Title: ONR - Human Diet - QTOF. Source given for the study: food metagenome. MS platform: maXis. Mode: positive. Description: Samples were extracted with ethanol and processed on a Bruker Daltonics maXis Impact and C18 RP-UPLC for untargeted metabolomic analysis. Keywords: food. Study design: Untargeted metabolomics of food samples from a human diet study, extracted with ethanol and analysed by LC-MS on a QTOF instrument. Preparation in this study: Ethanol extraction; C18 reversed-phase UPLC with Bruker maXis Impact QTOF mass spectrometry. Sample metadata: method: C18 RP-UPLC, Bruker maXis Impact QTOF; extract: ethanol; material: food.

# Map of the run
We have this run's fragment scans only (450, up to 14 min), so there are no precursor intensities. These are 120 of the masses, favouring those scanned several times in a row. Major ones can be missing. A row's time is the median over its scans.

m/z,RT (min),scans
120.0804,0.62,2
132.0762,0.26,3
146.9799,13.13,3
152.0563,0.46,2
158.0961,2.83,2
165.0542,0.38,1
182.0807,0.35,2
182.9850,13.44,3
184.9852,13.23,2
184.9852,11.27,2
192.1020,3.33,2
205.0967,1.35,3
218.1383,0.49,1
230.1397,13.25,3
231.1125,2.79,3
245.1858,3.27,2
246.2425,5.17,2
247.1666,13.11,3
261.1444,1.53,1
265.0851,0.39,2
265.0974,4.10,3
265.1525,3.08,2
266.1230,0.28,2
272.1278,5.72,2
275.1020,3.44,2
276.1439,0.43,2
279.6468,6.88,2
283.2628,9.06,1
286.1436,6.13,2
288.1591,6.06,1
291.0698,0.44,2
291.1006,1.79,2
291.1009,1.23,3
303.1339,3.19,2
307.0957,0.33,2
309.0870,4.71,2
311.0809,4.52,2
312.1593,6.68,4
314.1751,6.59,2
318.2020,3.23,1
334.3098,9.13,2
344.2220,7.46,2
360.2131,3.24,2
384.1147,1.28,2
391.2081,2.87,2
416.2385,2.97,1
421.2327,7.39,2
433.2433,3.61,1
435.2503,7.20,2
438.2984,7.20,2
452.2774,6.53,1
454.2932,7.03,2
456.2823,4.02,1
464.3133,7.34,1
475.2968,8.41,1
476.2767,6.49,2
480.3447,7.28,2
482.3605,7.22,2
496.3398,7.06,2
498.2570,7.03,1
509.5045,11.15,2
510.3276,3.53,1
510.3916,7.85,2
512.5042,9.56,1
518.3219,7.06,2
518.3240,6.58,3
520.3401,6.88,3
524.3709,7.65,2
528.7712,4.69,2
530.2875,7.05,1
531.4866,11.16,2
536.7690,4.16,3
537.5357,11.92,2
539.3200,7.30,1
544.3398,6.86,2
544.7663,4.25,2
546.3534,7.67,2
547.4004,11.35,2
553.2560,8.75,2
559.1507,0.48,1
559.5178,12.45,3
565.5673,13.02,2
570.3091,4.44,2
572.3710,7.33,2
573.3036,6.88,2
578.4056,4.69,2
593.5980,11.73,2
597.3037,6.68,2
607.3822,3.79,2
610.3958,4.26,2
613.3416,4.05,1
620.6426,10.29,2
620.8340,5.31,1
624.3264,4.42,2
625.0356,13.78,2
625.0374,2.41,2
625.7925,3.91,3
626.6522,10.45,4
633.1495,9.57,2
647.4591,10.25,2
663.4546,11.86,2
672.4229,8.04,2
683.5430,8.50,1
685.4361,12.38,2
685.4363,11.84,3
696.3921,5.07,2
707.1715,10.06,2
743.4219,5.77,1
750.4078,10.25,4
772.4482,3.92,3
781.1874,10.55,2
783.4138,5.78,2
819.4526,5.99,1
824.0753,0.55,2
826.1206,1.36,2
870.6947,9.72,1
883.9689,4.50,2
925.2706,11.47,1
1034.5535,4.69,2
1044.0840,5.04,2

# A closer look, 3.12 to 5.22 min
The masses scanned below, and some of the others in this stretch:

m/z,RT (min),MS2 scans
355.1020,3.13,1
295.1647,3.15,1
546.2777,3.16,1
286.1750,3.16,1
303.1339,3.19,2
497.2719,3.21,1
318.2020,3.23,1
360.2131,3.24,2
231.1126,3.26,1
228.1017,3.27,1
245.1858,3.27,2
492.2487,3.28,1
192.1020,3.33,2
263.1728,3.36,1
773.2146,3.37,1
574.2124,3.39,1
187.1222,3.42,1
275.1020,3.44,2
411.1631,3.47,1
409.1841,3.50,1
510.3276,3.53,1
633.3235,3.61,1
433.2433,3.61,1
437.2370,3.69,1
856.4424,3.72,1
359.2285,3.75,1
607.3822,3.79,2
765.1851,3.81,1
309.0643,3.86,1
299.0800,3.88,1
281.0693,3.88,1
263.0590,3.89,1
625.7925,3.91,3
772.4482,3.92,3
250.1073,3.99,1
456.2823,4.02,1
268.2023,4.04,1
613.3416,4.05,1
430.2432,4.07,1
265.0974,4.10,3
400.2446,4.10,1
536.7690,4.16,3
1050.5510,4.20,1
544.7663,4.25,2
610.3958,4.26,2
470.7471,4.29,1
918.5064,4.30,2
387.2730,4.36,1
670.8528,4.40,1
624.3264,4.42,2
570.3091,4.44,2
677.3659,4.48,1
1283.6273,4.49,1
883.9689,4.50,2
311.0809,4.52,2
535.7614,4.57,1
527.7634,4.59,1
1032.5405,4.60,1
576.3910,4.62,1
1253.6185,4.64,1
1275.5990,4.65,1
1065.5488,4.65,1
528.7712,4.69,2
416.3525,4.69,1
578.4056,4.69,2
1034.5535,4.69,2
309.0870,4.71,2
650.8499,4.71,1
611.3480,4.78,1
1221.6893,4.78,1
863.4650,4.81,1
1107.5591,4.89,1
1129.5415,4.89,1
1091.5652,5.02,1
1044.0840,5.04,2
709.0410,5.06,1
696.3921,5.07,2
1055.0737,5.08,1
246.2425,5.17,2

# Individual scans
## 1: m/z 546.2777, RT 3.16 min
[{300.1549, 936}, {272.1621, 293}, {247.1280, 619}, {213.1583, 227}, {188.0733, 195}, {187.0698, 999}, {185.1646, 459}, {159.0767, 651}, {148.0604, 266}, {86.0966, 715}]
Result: Ion C23H40N5O10+, likely [M+H]+ of C23H39N5O10; structure open. Estimated probability 1.00.
Fragment ions: 86.0966: C5H12N+ | 148.0604: C5H10NO4+ | 159.0767: C6H11N2O3+ | 185.1646: C10H21N2O+ | 187.0698: C5H9N5O3+• | 247.1280: C10H19N2O5+ | 300.1549: C13H22N3O5+

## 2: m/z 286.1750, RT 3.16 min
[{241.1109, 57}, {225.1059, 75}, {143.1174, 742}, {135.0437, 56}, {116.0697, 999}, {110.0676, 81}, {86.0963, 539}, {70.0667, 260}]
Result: Ion C13H24N3O4+, likely [M+H]+ of C13H23N3O4; structure open. Estimated probability 0.95. Likely class: Carboxylic acids and derivatives.
Fragment ions: 86.0963: C5H12N+ | 116.0697: C5H10NO2+ | 135.0437: C8H7O2+ | 143.1174: C7H15N2O+
Ranked candidates for C13H23N3O4 [M+H]+: Ala-Val-Pro, CC(N)C(=O)NC(C(=O)N1CCCC1C(=O)O)C(C)C 0.51 | Val-Ala-Pro, CC(NC(=O)C(N)C(C)C)C(=O)N1CCCC1C(=O)O 0.04 | CC(C)CC(N)C(=O)NCC(=O)N1CCCC1C(=O)O 0.04 | not listed 0.41

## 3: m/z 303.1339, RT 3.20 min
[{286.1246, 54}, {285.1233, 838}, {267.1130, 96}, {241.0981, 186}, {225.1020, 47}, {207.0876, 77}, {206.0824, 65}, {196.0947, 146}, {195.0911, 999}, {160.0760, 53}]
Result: [M+H]+ of C16H18N2O4; best candidate, uncertain: Aspergillspin B, OCC(O)C(O)CC(O)c1nccc2c1[nH]c1ccccc12. Estimated probability 0.61. Likely class: Harmala alkaloids.
Fragment ions: 160.0760: C10H10NO+ | 195.0911: C13H11N2+ | 225.1020: C14H13N2O+ (C2H6O3 lost) | 267.1130: C16H15N2O2+ (2 H2O lost) | 285.1233: C16H17N2O3+ (H2O lost)
Ranked candidates for C16H18N2O4 [M+H]+: Aspergillspin B, OCC(O)C(O)CC(O)c1nccc2c1[nH]c1ccccc12 0.61 | not listed 0.39

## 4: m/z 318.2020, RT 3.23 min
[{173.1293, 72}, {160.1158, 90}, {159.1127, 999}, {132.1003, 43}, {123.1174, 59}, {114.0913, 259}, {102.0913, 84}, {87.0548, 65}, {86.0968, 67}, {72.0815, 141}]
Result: Ion C14H28N3O5+, likely [M+H]+ of C14H27N3O5; structure open. Estimated probability 0.99. Likely class: Carboxylic acids and derivatives.
Fragment ions: 72.0815: C4H10N+ | 86.0968: C5H12N+ | 87.0548: C3H7N2O+ | 102.0913: C5H12NO+ | 114.0913: C6H12NO+ | 123.1174: C9H15+ | 159.1127: C7H15N2O2+
Ranked candidates for C14H27N3O5 [M+H]+: Ser-Val-Leu, CC(C)CC(NC(=O)C(NC(=O)C(N)CO)C(C)C)C(=O)O 0.14 | Ser-Val-Ile, CCC(C)C(NC(=O)C(NC(=O)C(N)CO)C(C)C)C(=O)O 0.07 | not listed 0.79

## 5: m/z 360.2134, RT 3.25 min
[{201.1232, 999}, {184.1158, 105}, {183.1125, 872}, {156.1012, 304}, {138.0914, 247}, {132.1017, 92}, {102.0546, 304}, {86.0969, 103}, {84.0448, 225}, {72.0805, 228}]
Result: Tentatively Glu-Val-Leu, CC(C)CC(NC(=O)C(NC(=O)C(N)CCC(=O)O)C(C)C)C(=O)O or a related isomer (C16H29N3O6, [M+H]+). Estimated probability 0.52.
Fragment ions: 72.0805: C4H10N+ | 84.0448: C4H6NO+ | 86.0969: C5H12N+ | 102.0546: C4H8NO2+ | 132.1017: C6H14NO2+ | 138.0914: C8H12NO+ | 156.1012: C8H14NO2+ | 183.1125: C9H15N2O2+ | 201.1232: C9H17N2O3+
Ranked candidates for C16H29N3O6 [M+H]+: Glu-Val-Leu, CC(C)CC(NC(=O)C(NC(=O)C(N)CCC(=O)O)C(C)C)C(=O)O 0.32 | Glu-Val-Ile, CCC(C)C(NC(=O)C(NC(=O)C(N)CCC(=O)O)C(C)C)C(=O)O 0.11 | not listed 0.57

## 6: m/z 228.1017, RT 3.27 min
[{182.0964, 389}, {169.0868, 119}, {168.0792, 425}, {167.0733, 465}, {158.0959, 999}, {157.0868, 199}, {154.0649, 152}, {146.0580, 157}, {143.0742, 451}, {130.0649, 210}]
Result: Composition C14H14NO2+; not identified further. Estimated probability 0.99.
Fragment ions: 130.0649: C9H8N+ (C5H6O2 lost) | 154.0649: C11H8N+ (C3H6O2 lost) | 158.0959: C11H12N+ (C3H2O2 lost) | 167.0733: C12H9N+• | 182.0964: C13H12N+ (CH2O2 lost)

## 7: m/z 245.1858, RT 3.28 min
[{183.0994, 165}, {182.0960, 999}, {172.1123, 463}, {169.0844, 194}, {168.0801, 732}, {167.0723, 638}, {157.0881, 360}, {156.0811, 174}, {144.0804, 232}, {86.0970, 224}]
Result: Ion C12H25N2O3+, likely [M+H]+ of C12H24N2O3; structure open. Some main peaks are unassigned, so the spectrum may be mixed.

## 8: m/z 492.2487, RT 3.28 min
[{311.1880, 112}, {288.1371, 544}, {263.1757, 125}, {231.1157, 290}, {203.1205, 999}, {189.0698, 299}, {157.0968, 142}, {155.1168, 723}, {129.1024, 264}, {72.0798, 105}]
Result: Ion C20H38N5O7S+, likely [M+H]+ of C20H37N5O7S; structure open. Estimated probability 0.96. Likely class: Polypeptides.
Fragment ions: 72.0798: C4H10N+ | 129.1024: C6H13N2O+ | 155.1168: C8H15N2O+ | 157.0968: C7H13N2O2+ | 203.1205: C9H19N2OS+ | 263.1757: C15H23N2O2+ | 288.1371: C12H22N3O3S+ | 311.1880: C14H31O5S+
Ranked candidates for C20H37N5O7S [M+H]+: CSCCC(NC(=O)C(N)C(C)C)C(=O)NCC(=O)NC(C(=O)NC(CO)C(=O)O)C(C)C (in silico) 0.15 | not listed 0.85

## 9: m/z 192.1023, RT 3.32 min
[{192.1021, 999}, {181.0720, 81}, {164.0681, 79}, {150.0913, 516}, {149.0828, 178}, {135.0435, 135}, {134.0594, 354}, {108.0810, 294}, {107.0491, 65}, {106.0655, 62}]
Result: Composition C11H14NO2+; not identified further. Estimated probability 1.00. Likely class: Pyridines and derivatives.
Fragment ions: 106.0655: C7H8N+ (C4H6O2 lost) | 107.0491: C7H7O+ (C4H7NO lost) | 108.0810: C7H10N+ (C4H4O2 lost) | 134.0594: C8H8NO+ (C3H6O lost) | 135.0435: C8H7O2+ (C3H7N lost) | 149.0828: C9H11NO+• | 150.0913: C9H12NO+ (C2H2O lost) | 192.1021: C11H14NO2+ precursor

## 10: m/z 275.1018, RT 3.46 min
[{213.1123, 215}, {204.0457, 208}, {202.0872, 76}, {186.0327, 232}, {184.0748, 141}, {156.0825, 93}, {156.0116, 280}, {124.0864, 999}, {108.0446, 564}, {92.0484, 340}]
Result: By mass alone: 124.0864 C6H10N3+, 108.0446 C6H6NO+.

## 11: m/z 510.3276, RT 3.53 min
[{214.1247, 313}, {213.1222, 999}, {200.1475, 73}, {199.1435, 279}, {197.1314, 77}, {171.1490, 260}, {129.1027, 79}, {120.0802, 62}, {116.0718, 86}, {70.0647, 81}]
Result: Likely CC(C)C(N)C(=O)NC(C(=O)NC(C(=O)N1CCCC1C(=O)N1CCCC1C(=O)O)C(C)C)C(C)C or a close isomer (C25H43N5O6, [M+H]+). Estimated probability 0.76. Likely class: Polypeptides.
Fragment ions: 70.0647: C4H8N+ | 120.0802: C8H10N+ | 129.1027: C6H13N2O+ | 171.1490: C9H19N2O+ | 197.1314: C15H17+ | 199.1435: C10H19N2O2+ | 213.1222: C10H17N2O3+

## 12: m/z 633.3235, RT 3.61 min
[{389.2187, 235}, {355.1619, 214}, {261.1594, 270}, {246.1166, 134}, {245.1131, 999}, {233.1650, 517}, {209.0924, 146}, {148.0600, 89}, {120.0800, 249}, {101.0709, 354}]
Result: Ion C30H45N6O9+, likely [M+H]+ of C30H44N6O9; structure open. Estimated probability 0.99. Likely class: Polypeptides.
Fragment ions: 101.0709: C4H9N2O+ | 120.0800: C8H10N+ | 148.0600: C5H10NO4+ | 209.0924: C10H13N2O3+ | 233.1650: C14H21N2O+ | 245.1131: C10H17N2O5+ | 261.1594: C15H21N2O2+ | 389.2187: C20H29N4O4+
Ranked candidates for C30H44N6O9 [M+H]+: CC(C)CC(NC(=O)C(N)Cc1ccccc1)C(=O)NC(CCC(N)=O)C(=O)N1CCCC1C(=O)NC(CCC(=O)O)C(=O)O (in silico) 0.10 | CCC(C)C(NC(=O)C(N)Cc1ccccc1)C(=O)NC(CCC(N)=O)C(=O)N1CCCC1C(=O)NC(CCC(=O)O)C(=O)O (in silico) 0.03 | not listed 0.87

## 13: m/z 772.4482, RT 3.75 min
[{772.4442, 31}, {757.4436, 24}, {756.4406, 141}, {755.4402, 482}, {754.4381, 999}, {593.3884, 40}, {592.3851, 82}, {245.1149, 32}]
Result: Ion C39H66NO14+, likely [M+H]+ of C39H65NO14; structure open. Estimated probability 0.77.
Fragment ions: 592.3851: C33H54NO8+ | 754.4381: C39H64NO13+ (H2O lost) | 772.4442: C39H66NO14+ precursor

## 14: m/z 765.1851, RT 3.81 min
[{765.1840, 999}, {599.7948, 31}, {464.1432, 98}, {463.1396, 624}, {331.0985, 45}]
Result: quercetin 3-(2G-xylosylrutinoside), CC1OC(OCC2OC(Oc3c(-c4ccc(O)c(O)c4)oc4cc(O)cc(O)c4c3=O)C(OC3OCC(O)C(O)C3O)C(O)C2O)C(O)C(O)C1O or a close isomer (C32H38O20, [M+Na]+). Estimated probability 0.97. Likely class: Flavonoids.
Fragment ions: 331.0985: C12H20NaO9+ | 765.1840: C32H38NaO20+ precursor
Ranked candidates for C32H38O20 [M+Na]+: quercetin 3-(2G-xylosylrutinoside), CC1OC(OCC2OC(Oc3c(-c4ccc(O)c(O)c4)oc4cc(O)cc(O)c4c3=O)C(OC3OCC(O)C(O)C3O)C(O)C2O)C(O)C(O)C1O 0.08 | CC1OC(OCC2OC(Oc3c(-c4ccc(O)c(O)c4)oc4cc(O)cc(O)c4c3=O)C(OC3OCC(O)(CO)C3O)C(O)C2O)C(O)C(O)C1O 0.07 | Helicianeoide B, CC1OC(Oc2c(-c3ccc(O)c(O)c3)oc3cc(O)cc(O)c3c2=O)C(OC2OC(COC3OCC(O)C(O)C3O)C(O)C(O)C2O)C(O)C1O 0.04 | CC1OC(OCC2OC(Oc3c(-c4ccc(O)c(O)c4)oc4cc(O)cc(O)c4c3=O)C(O)C(OC3OCC(O)C(O)C3O)C2O)C(O)C(O)C1O 0.03 | not listed 0.78

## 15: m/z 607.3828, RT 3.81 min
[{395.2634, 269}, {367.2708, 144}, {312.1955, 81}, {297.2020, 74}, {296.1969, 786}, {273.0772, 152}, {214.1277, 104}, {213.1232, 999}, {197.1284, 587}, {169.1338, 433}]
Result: Tentatively CC(C)C(NC(=O)C1CCCN1)C(=O)NC(C(=O)NC(C(=O)N1CCCC1C(=O)N1CCCC1C(=O)O)C(C)C)C(C)C or a related isomer (C30H50N6O7, [M+H]+). Estimated probability 0.62.
Fragment ions: 169.1338: C9H17N2O+ | 197.1284: C10H17N2O2+ | 213.1232: C10H17N2O3+ | 273.0772: C16H9N4O+ | 296.1969: C15H26N3O3+ | 312.1955: C20H26NO2+ | 367.2708: C19H35N4O3+ | 395.2634: C20H35N4O4+

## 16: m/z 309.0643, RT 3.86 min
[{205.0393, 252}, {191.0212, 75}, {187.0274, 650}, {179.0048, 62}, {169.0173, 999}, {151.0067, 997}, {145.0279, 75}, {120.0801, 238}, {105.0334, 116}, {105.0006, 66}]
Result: By mass alone: 120.0801 C8H10N+. Possible markers: 120.0801 (phenylalanine immonium). Tentative formulas, best first: C12H13N4O4S+, score 0.09.

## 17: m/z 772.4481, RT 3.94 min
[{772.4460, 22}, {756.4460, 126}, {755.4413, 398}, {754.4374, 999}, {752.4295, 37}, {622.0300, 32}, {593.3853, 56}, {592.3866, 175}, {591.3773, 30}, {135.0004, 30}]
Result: Ion C39H66NO14+, likely [M+H]+ of C39H65NO14; structure open. Estimated probability 0.77.
Fragment ions: 593.3853: C37H53O6+ | 754.4374: C39H64NO13+ (H2O lost) | 772.4460: C39H66NO14+ precursor

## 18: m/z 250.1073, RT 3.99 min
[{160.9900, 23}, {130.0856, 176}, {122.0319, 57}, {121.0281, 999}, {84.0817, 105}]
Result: Ion C13H16NO4+, likely [M+H]+ of C13H15NO4; structure open. Estimated probability 0.98.
Fragment ions: 121.0281: C7H5O2+ | 130.0856: C6H12NO2+
Ranked candidates for C13H15NO4 [M+H]+: 1-(4-hydroxybenzoyl)piperidine-2-carboxylic acid, O=C(O)C1CCCCN1C(=O)c1ccc(O)cc1 0.12 | 1-(4-hydroxybenzoyl)-2-methylpyrrolidine-2-carboxylic acid, CC1(C(=O)O)CCCN1C(=O)c1ccc(O)cc1 0.05 | not listed 0.83

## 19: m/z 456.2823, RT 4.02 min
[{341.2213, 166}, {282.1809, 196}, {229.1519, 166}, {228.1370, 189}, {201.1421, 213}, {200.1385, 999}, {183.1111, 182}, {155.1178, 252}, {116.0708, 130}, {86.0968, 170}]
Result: Ion C21H38N5O6+, likely [M+H]+ of C21H37N5O6; structure open. Estimated probability 0.97.
Fragment ions: 86.0968: C5H12N+ | 116.0708: C5H10NO2+ | 155.1178: C8H15N2O+ | 183.1111: C7H13N5O+• | 200.1385: C9H18N3O2+ | 282.1809: C14H24N3O3+ | 341.2213: C19H27N5O+•
Ranked candidates for C21H37N5O6 [M+H]+: CC(C)CC(NC(=O)C(N)CC(N)=O)C(=O)NC(CC(C)C)C(=O)N1CCCC1C(=O)O (in silico) 0.05 | CCC(C)C(NC(=O)C(N)CC(N)=O)C(=O)NC(CC(C)C)C(=O)N1CCCC1C(=O)O (in silico) 0.04 | CCC(C)C(NC(=O)C(CC(C)C)NC(=O)C(N)CC(N)=O)C(=O)N1CCCC1C(=O)O (in silico) 0.03 | not listed 0.88

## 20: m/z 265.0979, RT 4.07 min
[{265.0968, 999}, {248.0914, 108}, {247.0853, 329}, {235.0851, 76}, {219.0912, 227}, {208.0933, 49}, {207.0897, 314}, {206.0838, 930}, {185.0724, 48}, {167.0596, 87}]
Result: Likely Perlolyrine, OCc1ccc(-c2nccc3c2[nH]c2ccccc23)o1 (C16H12N2O2, [M+H]+). Estimated probability 0.74.
Fragment ions: 167.0596: C11H7N2+ (*c1nccc2c1[nH]c1ccccc12) | 206.0838: C14H10N2+• | 219.0912: C15H11N2+ (CH2O2 lost) | 247.0853: C16H11N2O+ (H2O lost) | 265.0968: C16H13N2O2+ precursor
Ranked candidates for C16H12N2O2 [M+H]+: Perlolyrine, OCc1ccc(-c2nccc3c2[nH]c2ccccc23)o1 0.74 | not listed 0.26

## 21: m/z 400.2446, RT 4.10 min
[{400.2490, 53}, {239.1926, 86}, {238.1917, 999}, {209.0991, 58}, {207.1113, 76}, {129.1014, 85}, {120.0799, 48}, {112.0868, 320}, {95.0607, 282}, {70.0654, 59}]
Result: Ion C19H34N3O6+, likely [M+H]+ of C19H33N3O6; structure open. Estimated probability 0.92.
Fragment ions: 70.0654: C4H8N+ | 95.0607: C5H7N2+ | 112.0868: C5H10N3+ | 120.0799: C8H10N+ | 129.1014: C6H13N2O+ | 238.1917: C13H24N3O+
Ranked candidates for C19H33N3O6 [M+H]+: CCCCCCCC(=O)NCCc1cncn1C1OC(CO)C(O)C(O)C1O (in silico) 0.18 | not listed 0.82

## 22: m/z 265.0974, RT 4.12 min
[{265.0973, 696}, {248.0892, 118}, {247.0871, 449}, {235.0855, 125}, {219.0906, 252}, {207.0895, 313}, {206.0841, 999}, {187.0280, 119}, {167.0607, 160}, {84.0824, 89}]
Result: Likely Perlolyrine, OCc1ccc(-c2nccc3c2[nH]c2ccccc23)o1 (C16H12N2O2, [M+H]+). Estimated probability 0.73.
Fragment ions: 167.0607: C11H7N2+ (*c1nccc2c1[nH]c1ccccc12) | 206.0841: C14H10N2+• | 219.0906: C15H11N2+ (CH2O2 lost) | 235.0855: C15H11N2O+ (CH2O lost) | 247.0871: C16H11N2O+ (H2O lost) | 265.0973: C16H13N2O2+ precursor
Ranked candidates for C16H12N2O2 [M+H]+: Perlolyrine, OCc1ccc(-c2nccc3c2[nH]c2ccccc23)o1 0.73 | not listed 0.27

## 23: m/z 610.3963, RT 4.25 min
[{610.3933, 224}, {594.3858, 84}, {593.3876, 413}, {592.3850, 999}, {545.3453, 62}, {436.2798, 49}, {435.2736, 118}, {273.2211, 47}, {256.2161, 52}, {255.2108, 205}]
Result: Ion C33H56NO9+, likely [M+H]+ of C33H55NO9; structure open. Estimated probability 0.94.
Fragment ions: 255.2108: C19H27+ | 273.2211: C19H29O+ | 435.2736: C25H39O6+ | 545.3453: C32H49O7+ | 592.3850: C33H54NO8+ (H2O lost) | 610.3933: C33H56NO9+ precursor
Ranked candidates for C33H55NO9 [M+H]+: CC1C2C(CC3C4CCC5CC(OC6OC(CO)C(O)C(O)C6O)CCC5(C)C4CCC32C)OC12NCC(CO)CC2O (in silico) 0.18 | not listed 0.82

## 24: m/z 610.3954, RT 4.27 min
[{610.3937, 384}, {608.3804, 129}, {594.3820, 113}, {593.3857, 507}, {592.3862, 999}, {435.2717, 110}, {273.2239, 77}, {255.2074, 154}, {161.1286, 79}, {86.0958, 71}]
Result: Ion C33H56NO9+, likely [M+H]+ of C33H55NO9; structure open. Estimated probability 0.91. Likely class: Steroids and steroid derivatives.
Fragment ions: 86.0958: C5H12N+ | 435.2717: C25H39O6+ | 592.3862: C33H54NO8+ (H2O lost) | 610.3937: C33H56NO9+ precursor
Ranked candidates for C33H55NO9 [M+H]+: CC1C2C(CC3C4CCC5CC(OC6OC(CO)C(O)C(O)C6O)CCC5(C)C4CCC32C)OC12NCC(CO)CC2O (in silico) 0.18 | not listed 0.82

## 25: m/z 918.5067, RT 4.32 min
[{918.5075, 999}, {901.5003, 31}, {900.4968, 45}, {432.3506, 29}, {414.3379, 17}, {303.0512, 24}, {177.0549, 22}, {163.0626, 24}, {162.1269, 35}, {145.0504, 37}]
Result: Tentative composition C45H76NO18+. Estimated probability 0.76.
Fragment ions: 162.1269: C11H16N+ | 163.0626: C9H9NO2+• | 177.0549: C10H9O3+ | 414.3379: C27H44NO2+ | 900.4968: C45H74NO17+ (H2O lost) | 901.5003: C45H75NO17+• | 918.5075: C45H76NO18+ precursor

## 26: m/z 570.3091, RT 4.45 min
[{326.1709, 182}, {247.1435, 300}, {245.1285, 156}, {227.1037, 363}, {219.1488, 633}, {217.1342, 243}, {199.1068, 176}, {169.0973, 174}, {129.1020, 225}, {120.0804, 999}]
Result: By mass alone: 169.0973 C8H13N2O2+, 129.1020 C6H13N2O+, 120.0804 C8H10N+. Possible markers: 120.0804 (phenylalanine immonium).

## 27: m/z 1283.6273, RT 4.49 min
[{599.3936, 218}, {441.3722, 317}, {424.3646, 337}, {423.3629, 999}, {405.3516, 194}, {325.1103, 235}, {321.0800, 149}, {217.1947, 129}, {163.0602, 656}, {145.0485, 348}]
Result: Composition C60H99O29+; not identified further. Estimated probability 0.99. Likely class: Prenol lipids.
Fragment ions: 145.0485: C6H9O4+ | 163.0602: C6H11O5+ | 217.1947: C16H25+ | 321.0800: C12H17O10+ | 405.3516: C30H45+ | 423.3629: C30H47O+ | 441.3722: C30H49O2+

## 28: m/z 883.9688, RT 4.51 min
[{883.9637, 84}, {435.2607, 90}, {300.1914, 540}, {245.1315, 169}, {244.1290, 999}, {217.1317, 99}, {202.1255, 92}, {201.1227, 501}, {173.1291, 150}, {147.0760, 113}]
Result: By mass alone: 147.0760 C5H11N2O3+.

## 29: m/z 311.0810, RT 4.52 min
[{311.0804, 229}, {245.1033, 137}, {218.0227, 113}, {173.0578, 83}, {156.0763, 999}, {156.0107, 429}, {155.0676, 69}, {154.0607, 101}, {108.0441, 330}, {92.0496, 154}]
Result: Likely Sulfadimethoxine, COc1cc(NS(=O)(=O)c2ccc(N)cc2)nc(OC)n1 (C12H14N4O4S, [M+H]+). Estimated probability 0.79. Likely class: Benzene and substituted derivatives.
Fragment ions: 92.0496: C6H6N+ (*c1ccc(N)cc1) | 108.0441: C6H6NO+ | 154.0607: C6H8N3O2+ (*Nc1cc(OC)nc(OC)n1) | 156.0107: C6H6NO2S+ (*S(=O)(=O)c1ccc(N)cc1) | 156.0763: C6H10N3O2+ (*Nc1cc(OC)nc(OC)n1) | 218.0227: C6H8N3O4S+ (*S(=O)(=O)Nc1cc(OC)nc(OC)n1) | 245.1033: C12H13N4O2+ (H2O2S lost) | 311.0804: C12H15N4O4S+ precursor
Ranked candidates for C12H14N4O4S [M+H]+: Sulfadimethoxine, COc1cc(NS(=O)(=O)c2ccc(N)cc2)nc(OC)n1 0.79 | sulphamoprine, COc1cc(OC)nc(NS(=O)(=O)c2ccc(N)cc2)n1 0.09 | Sulfadoxine, COc1ncnc(NS(=O)(=O)c2ccc(N)cc2)c1OC 0.05 | not listed 0.07

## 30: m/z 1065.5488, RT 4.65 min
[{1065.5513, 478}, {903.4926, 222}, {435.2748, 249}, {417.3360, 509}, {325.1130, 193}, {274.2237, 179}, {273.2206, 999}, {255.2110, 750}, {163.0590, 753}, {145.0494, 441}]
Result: Tomatoside A, CC(CCC1(O)OC2CC3C4CCC5CC(OC6OC(CO)C(OC7OC(CO)C(O)C(O)C7OC7OC(CO)C(O)C(O)C7O)C(O)C6O)CCC5(C)C4CCC3(C)C2C1C)COC1OC(CO)C(O)C(O)C1O or a close isomer (C51H86O24, [M+H-H2O]+). Estimated probability 0.97.
Fragment ions: 145.0494: C6H9O4+ | 163.0590: C6H11O5+ | 255.2110: C19H27+ | 273.2206: C19H29O+ | 325.1130: C12H21O10+ | 417.3360: C27H45O3+ | 435.2748: C25H39O6+ | 903.4926: C45H75O18+ | 1065.5513: C51H85O23+ precursor

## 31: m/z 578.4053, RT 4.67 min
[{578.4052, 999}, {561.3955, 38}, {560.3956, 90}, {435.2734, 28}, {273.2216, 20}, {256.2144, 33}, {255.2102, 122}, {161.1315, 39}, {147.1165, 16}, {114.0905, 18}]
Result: Composition C33H56NO7+; not identified further. Estimated probability 1.00. Likely class: Steroids and steroid derivatives.
Fragment ions: 114.0905: C6H12NO+ | 147.1165: C11H15+ | 161.1315: C12H17+ | 255.2102: C19H27+ | 273.2216: C19H29O+ | 435.2734: C25H39O6+ | 560.3956: C33H54NO6+ (H2O lost) | 578.4052: C33H56NO7+ precursor

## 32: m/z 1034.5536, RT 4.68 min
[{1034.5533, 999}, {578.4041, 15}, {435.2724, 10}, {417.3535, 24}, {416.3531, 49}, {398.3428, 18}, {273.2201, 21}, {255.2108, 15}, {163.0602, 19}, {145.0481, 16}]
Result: Formula C50H83NO21, ion [M+H]+. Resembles Tomatine (CC1CCC2(NC1)OC1CC3C4CCC5CC(OC6OC(CO)C(OC7OC(CO)C(O)C(OC8OCC(O)C(O)C8O)C7OC7OC(CO)C(O)C(O)C7O)C(O)C6O)CCC5(C)C4CCC3(C)C1C2C) but not peak for peak; possibly an isomer. (Steroids and steroid derivatives).
Fragment ions: 163.0602: C6H11O5+ | 255.2108: C19H27+ | 273.2201: C19H29O+ | 398.3428: C27H44NO+ | 416.3531: C27H46NO2+ | 435.2724: C25H39O6+ | 578.4041: C33H56NO7+ | 1034.5533: C50H84NO21+ precursor

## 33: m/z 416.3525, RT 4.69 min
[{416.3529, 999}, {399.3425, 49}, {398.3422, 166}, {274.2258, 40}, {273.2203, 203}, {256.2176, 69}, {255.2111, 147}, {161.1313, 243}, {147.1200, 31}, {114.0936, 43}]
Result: Composition C27H46NO2+; not identified further. May be an in-source fragment. Estimated probability 1.00.
Fragment ions: 161.1313: C12H17+ | 255.2111: C19H27+ | 256.2176: C19H28+• | 273.2203: C19H29O+ | 398.3422: C27H44NO+ (H2O lost) | 416.3529: C27H46NO2+ precursor

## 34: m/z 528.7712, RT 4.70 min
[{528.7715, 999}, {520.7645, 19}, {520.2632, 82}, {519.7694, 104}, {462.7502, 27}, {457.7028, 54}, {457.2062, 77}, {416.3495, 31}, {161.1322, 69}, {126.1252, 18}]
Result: By mass alone: 161.1322 C12H17+.

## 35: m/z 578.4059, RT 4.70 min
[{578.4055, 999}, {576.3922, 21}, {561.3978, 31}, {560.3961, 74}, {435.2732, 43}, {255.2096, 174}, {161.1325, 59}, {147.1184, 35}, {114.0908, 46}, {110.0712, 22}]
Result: Tentatively CC1CCC2(NC1)OC1CC3C4CCC5CC(OC6OC(CO)C(O)C(O)C6O)CCC5(C)C4CCC3(C)C1C2C or a related isomer (C33H55NO7, [M+H]+). Estimated probability 0.70.
Fragment ions: 114.0908: C6H12NO+ | 161.1325: C12H17+ | 255.2096: C19H27+ | 435.2732: C25H39O6+ | 560.3961: C33H54NO6+ (H2O lost) | 578.4055: C33H56NO7+ precursor

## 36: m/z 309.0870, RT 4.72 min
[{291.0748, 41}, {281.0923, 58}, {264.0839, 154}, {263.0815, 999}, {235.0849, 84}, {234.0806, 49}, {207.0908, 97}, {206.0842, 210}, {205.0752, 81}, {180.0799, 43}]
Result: Likely Flazin, O=C(O)c1cc2c([nH]c3ccccc32)c(-c2ccc(CO)o2)n1 (C17H12N2O4, [M+H]+). Estimated probability 0.81. Likely class: Harmala alkaloids.
Fragment ions: 180.0799: C13H10N+ | 205.0752: C14H9N2+ | 206.0842: C14H10N2+• | 207.0908: C14H11N2+ | 263.0815: C16H11N2O2+ (CH2O2 lost) | 281.0923: C16H13N2O3+ (CO lost) | 291.0748: C17H11N2O3+ (H2O lost)
Ranked candidates for C17H12N2O4 [M+H]+: Flazin, O=C(O)c1cc2c([nH]c3ccccc32)c(-c2ccc(CO)o2)n1 0.81 | not listed 0.19

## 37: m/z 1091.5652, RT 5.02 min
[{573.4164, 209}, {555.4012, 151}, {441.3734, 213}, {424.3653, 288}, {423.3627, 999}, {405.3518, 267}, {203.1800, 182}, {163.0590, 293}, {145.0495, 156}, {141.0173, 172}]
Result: Ion C53H87O23+, likely [M+H]+ of C53H86O23; structure open. Estimated probability 0.96.
Fragment ions: 141.0173: C6H5O4+ | 145.0495: C6H9O4+ | 163.0590: C6H11O5+ | 203.1800: C15H23+ | 405.3518: C30H45+ | 423.3627: C30H47O+ | 441.3734: C30H49O2+
Ranked candidates for C53H86O23 [M+H]+: CC1(C)CC(OC2OCC(O)C(O)C2O)C2(C)CCC3(C)C(=CCC4C5(C)CCC(OC6OC(C(=O)O)C(O)C(O)C6OC6OC(CO)C(O)C(O)C6OC6OC(CO)C(O)C(O)C6O)C(C)(CO)C5CCC43C)C2C1 (in silico) 0.09 | CC1(C)CC2C3=CCC4C5(C)CCC(OC6OC(C(=O)O)C(O)C(O)C6OC6OC(CO)C(O)C(O)C6OC6OC(CO)C(O)C(O)C6O)C(C)(CO)C5CCC4(C)C3(C)CCC2(C)CC1OC1OCC(O)C(O)C1O 0.08 | not listed 0.83

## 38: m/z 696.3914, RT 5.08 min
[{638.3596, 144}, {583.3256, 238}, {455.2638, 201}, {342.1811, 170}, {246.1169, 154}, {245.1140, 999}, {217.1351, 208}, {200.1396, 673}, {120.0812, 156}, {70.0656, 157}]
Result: By mass alone: 120.0812 C8H10N+, 70.0656 C4H8N+. Possible markers: 120.0812 (phenylalanine immonium), 70.0656 (proline immonium).

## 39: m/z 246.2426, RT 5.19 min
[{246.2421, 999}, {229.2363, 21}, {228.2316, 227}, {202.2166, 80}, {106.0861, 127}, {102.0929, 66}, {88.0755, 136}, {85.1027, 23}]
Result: Composition C14H32NO2+; not identified further. Estimated probability 1.00. Likely class: Fatty Acyls.
Fragment ions: 202.2166: C12H28NO+ (C2H4O lost) | 228.2316: C14H30NO+ (H2O lost) | 246.2421: C14H32NO2+ precursor

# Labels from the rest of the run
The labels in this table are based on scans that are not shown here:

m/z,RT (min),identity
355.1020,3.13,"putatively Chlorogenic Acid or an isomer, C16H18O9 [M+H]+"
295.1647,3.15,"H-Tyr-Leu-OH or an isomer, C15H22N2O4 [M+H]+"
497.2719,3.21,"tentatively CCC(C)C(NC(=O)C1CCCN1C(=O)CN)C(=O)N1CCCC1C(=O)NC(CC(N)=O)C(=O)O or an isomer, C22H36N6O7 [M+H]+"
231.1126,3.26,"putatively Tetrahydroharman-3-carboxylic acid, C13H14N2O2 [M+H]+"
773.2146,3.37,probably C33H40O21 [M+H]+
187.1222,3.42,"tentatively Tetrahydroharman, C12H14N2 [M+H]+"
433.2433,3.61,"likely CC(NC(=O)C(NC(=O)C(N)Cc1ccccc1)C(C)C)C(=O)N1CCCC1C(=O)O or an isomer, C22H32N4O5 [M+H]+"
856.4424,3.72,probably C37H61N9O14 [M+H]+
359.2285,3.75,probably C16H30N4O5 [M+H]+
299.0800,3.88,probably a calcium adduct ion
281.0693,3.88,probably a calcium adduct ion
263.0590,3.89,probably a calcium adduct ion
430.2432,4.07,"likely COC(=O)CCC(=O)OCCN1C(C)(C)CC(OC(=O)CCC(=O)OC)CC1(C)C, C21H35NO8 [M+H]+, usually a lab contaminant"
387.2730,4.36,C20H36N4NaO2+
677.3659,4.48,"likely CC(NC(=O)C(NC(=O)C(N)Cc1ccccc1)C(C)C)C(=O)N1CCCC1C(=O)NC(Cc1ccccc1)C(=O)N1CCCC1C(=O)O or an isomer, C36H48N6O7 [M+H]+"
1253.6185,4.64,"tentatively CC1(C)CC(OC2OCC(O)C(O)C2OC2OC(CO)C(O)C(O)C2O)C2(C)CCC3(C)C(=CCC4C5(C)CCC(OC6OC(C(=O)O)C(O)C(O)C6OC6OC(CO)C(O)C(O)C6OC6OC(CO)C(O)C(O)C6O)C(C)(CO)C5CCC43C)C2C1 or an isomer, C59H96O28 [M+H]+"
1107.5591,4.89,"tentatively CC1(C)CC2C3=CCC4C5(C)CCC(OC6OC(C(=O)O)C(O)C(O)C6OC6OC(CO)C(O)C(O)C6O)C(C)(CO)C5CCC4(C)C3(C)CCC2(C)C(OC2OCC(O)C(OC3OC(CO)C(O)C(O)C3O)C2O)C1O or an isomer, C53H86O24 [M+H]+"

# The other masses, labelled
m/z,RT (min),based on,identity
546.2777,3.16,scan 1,probably C23H39N5O10 [M+H]+
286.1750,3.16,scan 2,probably C13H23N3O4 [M+H]+
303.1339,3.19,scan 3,"tentatively Aspergillspin B, C16H18N2O4 [M+H]+"
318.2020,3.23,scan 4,probably C14H27N3O5 [M+H]+
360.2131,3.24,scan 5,"tentatively Glu-Val-Leu or an isomer, C16H29N3O6 [M+H]+"
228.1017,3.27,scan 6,C14H14NO2+
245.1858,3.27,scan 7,probably C12H24N2O3 [M+H]+ (the spectrum may be mixed)
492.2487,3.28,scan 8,probably C20H37N5O7S [M+H]+
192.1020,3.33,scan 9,C11H14NO2+
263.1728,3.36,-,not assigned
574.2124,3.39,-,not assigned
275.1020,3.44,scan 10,not assigned
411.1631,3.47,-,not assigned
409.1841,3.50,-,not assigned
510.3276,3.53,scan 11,"likely CC(C)C(N)C(=O)NC(C(=O)NC(C(=O)N1CCCC1C(=O)N1CCCC1C(=O)O)C(C)C)C(C)C or an isomer, C25H43N5O6 [M+H]+"
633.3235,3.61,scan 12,probably C30H44N6O9 [M+H]+
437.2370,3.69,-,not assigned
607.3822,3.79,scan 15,"tentatively CC(C)C(NC(=O)C1CCCN1)C(=O)NC(C(=O)NC(C(=O)N1CCCC1C(=O)N1CCCC1C(=O)O)C(C)C)C(C)C or an isomer, C30H50N6O7 [M+H]+"
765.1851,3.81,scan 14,"quercetin 3-(2G-xylosylrutinoside) or an isomer, C32H38O20 [M+Na]+"
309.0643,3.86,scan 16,not assigned
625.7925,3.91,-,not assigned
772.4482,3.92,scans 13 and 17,probably C39H65NO14 [M+H]+
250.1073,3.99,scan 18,probably C13H15NO4 [M+H]+
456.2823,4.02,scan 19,probably C21H37N5O6 [M+H]+
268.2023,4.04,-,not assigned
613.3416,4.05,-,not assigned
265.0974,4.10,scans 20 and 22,"likely Perlolyrine, C16H12N2O2 [M+H]+"
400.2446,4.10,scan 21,probably C19H33N3O6 [M+H]+
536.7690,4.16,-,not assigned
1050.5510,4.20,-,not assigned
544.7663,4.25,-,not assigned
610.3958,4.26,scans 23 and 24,probably C33H55NO9 [M+H]+
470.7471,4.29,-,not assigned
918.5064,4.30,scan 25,tentatively C45H76NO18+
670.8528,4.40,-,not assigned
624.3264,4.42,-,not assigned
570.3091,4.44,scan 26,not assigned
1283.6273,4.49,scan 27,C60H99O29+
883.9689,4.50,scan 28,not assigned
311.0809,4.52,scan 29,"likely Sulfadimethoxine, C12H14N4O4S [M+H]+, often an added standard"
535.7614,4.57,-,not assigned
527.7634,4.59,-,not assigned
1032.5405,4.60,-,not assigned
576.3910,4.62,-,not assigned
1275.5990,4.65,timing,probably [M+Na]+ of the molecule that gives 1253.6185 (C59H96O28)
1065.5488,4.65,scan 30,"Tomatoside A or an isomer, C51H86O24 [M+H-H2O]+"
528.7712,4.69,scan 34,not assigned
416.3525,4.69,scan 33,C27H46NO2+
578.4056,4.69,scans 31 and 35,"tentatively CC1CCC2(NC1)OC1CC3C4CCC5CC(OC6OC(CO)C(O)C(O)C6O)CCC5(C)C4CCC3(C)C1C2C or an isomer, C33H55NO7 [M+H]+"
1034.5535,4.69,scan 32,"tentatively Tomatine or an isomer, C50H83NO21 [M+H]+"
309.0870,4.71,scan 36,"likely Flazin, C17H12N2O4 [M+H]+"
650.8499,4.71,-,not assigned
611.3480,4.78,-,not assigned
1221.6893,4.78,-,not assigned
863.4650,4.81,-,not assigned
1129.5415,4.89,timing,probably [M+Na]+ of the molecule that gives 1107.5591 (C53H86O24)
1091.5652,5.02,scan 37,probably C53H86O23 [M+H]+
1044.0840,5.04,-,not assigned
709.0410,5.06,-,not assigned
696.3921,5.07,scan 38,not assigned
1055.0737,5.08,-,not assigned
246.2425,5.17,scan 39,C14H32NO2+

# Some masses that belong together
- At 4.64 min, 2 masses probably come from one molecule, tentatively CC1(C)CC(OC2OCC(O)C(O)C2OC2OC(CO)C(O)C(O)C2O)C2(C)CCC3(C)C(=CCC4C5(C)CCC(OC6OC(C(=O)O)C(O)C(O)C6OC6OC(CO)C(O)C(O)C6OC6OC(CO)C(O)C(O)C6O)C(C)(CO)C5CCC43C)C2C1 or an isomer (C59H96O28): 1253.6185 [M+H]+ and 1275.5990 [M+Na]+.
- At 4.89 min, 2 masses probably come from one molecule, tentatively CC1(C)CC2C3=CCC4C5(C)CCC(OC6OC(C(=O)O)C(O)C(O)C6OC6OC(CO)C(O)C(O)C6O)C(C)(CO)C5CCC4(C)C3(C)CCC2(C)C(OC2OCC(O)C(OC3OC(CO)C(O)C(O)C3O)C2O)C1O or an isomer (C53H86O24): 1107.5591 [M+H]+ and 1129.5415 [M+Na]+.